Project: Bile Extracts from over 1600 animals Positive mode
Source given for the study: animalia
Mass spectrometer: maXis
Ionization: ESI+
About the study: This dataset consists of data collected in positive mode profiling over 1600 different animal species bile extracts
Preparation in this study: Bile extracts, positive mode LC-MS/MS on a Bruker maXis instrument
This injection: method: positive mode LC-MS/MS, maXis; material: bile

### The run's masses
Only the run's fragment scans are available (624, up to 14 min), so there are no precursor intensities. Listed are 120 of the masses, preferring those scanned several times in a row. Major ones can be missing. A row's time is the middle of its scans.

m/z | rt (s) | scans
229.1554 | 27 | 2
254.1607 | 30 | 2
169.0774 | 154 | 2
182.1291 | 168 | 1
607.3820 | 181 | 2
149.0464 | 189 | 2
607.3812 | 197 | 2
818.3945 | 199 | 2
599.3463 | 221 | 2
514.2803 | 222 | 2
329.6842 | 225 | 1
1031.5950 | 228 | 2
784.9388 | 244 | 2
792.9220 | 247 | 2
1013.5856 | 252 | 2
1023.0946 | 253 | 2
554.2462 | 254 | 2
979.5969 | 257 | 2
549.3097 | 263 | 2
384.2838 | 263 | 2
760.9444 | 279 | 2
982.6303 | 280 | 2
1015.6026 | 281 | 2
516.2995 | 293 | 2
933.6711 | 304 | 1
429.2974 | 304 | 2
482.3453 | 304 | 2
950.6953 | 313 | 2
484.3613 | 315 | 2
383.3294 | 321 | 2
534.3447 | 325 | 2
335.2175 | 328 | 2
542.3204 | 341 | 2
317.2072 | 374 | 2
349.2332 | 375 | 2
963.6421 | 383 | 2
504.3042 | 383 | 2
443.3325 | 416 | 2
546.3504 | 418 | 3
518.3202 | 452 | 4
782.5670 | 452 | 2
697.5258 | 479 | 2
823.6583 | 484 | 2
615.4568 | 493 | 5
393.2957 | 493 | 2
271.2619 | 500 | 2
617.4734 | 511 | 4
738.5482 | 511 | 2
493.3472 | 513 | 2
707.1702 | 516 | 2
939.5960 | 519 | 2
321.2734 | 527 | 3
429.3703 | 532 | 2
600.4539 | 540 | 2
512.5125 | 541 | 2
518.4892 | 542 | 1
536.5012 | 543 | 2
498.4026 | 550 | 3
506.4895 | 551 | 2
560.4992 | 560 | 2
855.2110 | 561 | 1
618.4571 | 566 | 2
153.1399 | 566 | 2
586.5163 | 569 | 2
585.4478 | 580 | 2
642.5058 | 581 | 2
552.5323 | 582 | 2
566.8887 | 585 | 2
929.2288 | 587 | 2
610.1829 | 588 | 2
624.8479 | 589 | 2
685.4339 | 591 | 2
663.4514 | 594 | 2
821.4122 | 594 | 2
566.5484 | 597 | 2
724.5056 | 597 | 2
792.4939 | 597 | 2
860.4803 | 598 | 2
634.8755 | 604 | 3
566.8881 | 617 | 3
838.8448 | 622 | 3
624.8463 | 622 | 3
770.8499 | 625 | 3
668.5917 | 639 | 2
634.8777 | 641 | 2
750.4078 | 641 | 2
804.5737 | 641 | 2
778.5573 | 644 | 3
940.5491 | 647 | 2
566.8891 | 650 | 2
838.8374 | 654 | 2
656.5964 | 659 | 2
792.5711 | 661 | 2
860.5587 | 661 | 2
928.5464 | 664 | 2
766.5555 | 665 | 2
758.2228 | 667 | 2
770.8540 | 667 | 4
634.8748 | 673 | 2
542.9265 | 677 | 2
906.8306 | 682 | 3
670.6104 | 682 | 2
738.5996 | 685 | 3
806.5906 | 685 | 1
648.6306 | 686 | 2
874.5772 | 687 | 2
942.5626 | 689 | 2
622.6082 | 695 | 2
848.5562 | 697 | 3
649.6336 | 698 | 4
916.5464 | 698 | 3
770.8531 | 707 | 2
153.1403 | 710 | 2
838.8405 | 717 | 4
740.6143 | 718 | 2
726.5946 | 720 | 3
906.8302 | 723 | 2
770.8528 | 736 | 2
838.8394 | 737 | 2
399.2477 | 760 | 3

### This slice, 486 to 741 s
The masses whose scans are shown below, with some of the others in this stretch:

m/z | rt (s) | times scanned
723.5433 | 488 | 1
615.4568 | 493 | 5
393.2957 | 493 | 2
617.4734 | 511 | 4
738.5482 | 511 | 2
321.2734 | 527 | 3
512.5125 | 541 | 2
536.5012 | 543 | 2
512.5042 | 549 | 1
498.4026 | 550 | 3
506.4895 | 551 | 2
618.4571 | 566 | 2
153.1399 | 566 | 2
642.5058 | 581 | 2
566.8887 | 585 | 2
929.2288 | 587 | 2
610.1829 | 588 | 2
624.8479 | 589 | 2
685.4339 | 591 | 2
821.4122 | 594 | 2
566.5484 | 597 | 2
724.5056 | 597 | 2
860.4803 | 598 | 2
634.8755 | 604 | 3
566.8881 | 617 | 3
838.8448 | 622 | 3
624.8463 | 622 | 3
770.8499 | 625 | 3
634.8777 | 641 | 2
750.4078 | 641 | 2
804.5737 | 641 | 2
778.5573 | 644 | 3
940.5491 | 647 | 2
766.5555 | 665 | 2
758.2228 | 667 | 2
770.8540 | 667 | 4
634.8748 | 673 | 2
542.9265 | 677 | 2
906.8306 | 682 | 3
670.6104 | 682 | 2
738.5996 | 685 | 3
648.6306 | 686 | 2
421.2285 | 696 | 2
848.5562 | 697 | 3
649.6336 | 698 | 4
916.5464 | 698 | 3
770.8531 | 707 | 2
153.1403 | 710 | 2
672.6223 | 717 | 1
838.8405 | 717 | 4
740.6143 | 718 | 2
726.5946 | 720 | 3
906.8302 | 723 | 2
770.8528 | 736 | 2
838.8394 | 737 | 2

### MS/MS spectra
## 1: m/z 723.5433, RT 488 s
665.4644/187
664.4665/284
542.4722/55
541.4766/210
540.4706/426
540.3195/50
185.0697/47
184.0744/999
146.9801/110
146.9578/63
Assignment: Ion formula C39H77N2NaO6P+; adduct and structure open. Likely class: Sphingolipids.
Assigned peaks:
- 665.4644 C35H67N2NaO6P+
- 664.4665 C36H68NNaO6P+
- 146.9578 C2N2O4P+

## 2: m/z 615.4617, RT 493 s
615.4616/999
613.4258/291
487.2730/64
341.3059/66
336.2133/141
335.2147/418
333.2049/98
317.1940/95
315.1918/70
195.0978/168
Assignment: Tentative composition C36H64NaO6+. A better scan would help confirm this.

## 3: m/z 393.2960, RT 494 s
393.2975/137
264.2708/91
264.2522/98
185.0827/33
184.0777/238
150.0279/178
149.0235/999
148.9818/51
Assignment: Tentative composition C22H42NaO4+. A better scan would help confirm this.

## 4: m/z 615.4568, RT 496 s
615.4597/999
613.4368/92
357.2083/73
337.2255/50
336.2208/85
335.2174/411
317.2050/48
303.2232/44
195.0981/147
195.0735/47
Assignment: Tentative composition C36H64NaO6+. A better scan would help confirm this.
Assigned peaks:
- 615.4597 precursor
- 335.2174 C18H32NaO4+
- 195.0981 C9H16NaO3+

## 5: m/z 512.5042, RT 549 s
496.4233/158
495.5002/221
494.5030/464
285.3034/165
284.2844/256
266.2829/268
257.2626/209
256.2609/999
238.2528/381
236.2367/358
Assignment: Ion formula C32H66NO3+; adduct and structure open. A better scan would help confirm this.

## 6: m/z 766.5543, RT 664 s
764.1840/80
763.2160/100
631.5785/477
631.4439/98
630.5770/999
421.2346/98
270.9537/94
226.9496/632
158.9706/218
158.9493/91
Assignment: Tentative composition C40H81NO10P+.

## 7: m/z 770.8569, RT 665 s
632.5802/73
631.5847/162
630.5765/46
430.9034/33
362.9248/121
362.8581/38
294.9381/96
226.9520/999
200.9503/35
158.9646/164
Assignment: Likely salt cluster ion: C11H7O18F6Na10+.

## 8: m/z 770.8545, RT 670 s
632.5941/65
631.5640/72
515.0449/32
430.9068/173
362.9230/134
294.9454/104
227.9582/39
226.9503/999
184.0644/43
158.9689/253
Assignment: Likely salt cluster ion. A better scan would help confirm this.

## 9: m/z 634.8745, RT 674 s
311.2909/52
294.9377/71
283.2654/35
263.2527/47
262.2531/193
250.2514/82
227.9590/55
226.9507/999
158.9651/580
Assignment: Likely salt cluster ion.

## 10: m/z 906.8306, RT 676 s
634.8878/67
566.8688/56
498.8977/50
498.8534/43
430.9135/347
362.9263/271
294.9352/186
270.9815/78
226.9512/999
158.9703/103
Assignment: Likely salt cluster ion. A better scan would help confirm this.

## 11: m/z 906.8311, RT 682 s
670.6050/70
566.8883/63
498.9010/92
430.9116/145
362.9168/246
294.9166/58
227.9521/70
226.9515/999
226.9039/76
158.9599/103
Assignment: Likely salt cluster ion. A better scan would help confirm this.

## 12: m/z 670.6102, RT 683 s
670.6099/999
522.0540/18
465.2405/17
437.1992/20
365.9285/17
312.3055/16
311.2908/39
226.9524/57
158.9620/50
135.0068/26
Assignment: Tentative composition C44H80NO3+. A better scan would help confirm this.

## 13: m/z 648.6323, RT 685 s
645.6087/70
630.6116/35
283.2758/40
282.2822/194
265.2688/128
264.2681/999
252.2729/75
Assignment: Tentative composition C42H82NO3+. A better scan would help confirm this.
Assigned peaks:
- 264.2681 C18H34N+

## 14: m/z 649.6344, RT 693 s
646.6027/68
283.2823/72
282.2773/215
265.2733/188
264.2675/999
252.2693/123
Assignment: A weak lead: Cer 42:2;O2, C42H81NO3, [M+H]+. What was isolated is the M+1 isotope of that ion.

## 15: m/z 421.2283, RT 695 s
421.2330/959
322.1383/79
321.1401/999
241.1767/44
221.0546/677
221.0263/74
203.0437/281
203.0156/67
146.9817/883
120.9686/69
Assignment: Ion C18H39NaO7P+, likely [M+Na]+ of C18H39O7P; structure open. Likely class: Organic phosphoric acids and derivatives.
Possible structures for C18H39O7P [M+Na]+ (probability):
- 0.17 Tri(butoxyethyl)phosphate, CCCCOCCOP(=O)(OCCOCCCC)OCCOCCCC
- 0.83 none of these
Assigned peaks:
- 421.2330 precursor
- 241.1767 C12H26NaO3+
- 221.0546 C6H15NaO5P+
- 203.0437 C6H13NaO4P+
- 146.9817 C2H5NaO4P+
- 120.9686 C2H2O4P+

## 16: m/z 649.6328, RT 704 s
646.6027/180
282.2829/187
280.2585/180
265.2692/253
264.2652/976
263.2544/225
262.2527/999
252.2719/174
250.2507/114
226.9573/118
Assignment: Tentative composition C42H82NO3+. What was isolated is the M+1 isotope of that ion.

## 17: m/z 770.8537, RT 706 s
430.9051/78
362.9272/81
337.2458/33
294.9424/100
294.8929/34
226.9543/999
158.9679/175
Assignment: Likely salt cluster ion.

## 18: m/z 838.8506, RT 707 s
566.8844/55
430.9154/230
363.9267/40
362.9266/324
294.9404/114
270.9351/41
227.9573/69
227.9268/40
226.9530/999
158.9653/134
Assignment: Likely salt cluster ion: C12H8O20F6Na11+.

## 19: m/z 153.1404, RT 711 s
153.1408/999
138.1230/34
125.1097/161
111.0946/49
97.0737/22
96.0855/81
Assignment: Neutral losses: C2H4 to 125.1097, C3H6 to 111.0946.

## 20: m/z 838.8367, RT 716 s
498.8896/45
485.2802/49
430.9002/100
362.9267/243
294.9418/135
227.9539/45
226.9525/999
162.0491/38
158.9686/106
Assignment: Likely salt cluster ion.

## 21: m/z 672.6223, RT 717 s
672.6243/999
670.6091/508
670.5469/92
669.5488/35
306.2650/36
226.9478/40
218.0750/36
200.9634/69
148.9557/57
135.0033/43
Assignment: Likely inorganic or metal-containing ion. A better scan would help confirm this.

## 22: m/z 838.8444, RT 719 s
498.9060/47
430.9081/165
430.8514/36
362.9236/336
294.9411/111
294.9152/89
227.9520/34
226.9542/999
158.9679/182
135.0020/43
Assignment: Likely salt cluster ion.

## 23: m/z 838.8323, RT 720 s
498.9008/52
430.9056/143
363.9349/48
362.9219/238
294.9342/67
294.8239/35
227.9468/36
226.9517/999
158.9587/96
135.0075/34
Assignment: Likely salt cluster ion.

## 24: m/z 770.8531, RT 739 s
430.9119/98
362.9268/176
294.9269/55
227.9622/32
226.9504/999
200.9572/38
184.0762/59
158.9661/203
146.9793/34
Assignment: Likely salt cluster ion. A better scan would help confirm this.

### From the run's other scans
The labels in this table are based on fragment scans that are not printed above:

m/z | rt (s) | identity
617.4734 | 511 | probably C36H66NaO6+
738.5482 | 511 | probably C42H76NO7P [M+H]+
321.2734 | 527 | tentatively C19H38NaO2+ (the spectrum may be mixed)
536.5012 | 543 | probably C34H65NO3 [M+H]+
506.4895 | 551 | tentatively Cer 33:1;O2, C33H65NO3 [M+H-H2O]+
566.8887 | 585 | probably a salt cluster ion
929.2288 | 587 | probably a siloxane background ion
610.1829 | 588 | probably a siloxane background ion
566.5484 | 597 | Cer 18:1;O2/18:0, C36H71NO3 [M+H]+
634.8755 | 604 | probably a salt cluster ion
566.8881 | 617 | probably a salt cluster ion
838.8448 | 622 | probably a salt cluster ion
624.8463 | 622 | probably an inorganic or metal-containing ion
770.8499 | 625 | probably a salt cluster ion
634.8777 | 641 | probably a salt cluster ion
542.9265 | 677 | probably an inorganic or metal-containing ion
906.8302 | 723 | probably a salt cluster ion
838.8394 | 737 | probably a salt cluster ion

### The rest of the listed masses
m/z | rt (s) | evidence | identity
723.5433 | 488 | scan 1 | C39H77N2NaO6P+
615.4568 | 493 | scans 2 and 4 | tentatively C36H64NaO6+
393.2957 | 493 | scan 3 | tentatively C22H42NaO4+
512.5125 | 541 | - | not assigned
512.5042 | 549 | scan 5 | probably C32H66NO3+
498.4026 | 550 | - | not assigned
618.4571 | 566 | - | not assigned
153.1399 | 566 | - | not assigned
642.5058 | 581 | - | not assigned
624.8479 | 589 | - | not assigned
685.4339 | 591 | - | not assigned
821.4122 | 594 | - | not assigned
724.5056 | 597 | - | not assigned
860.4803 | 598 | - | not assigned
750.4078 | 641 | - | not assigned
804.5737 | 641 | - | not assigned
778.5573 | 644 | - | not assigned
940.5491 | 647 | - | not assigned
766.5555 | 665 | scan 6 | tentatively C40H81NO10P+
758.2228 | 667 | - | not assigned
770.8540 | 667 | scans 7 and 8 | probably a salt cluster ion
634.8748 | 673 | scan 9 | probably a salt cluster ion
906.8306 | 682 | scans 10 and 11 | probably a salt cluster ion
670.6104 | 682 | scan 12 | tentatively C44H80NO3+
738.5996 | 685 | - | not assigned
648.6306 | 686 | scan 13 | tentatively C42H82NO3+
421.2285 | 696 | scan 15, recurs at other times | probably C18H39O7P [M+Na]+ (perhaps background, or a peak's tail)
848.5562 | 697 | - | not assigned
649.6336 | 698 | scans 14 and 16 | perhaps an isotope peak of C42H82NO3+
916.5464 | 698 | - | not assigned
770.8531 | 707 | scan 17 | probably a salt cluster ion
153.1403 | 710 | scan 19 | not assigned
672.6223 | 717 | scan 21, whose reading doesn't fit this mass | not assigned
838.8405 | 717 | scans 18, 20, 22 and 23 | probably a salt cluster ion
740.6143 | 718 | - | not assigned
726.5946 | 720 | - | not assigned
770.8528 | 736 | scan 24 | probably a salt cluster ion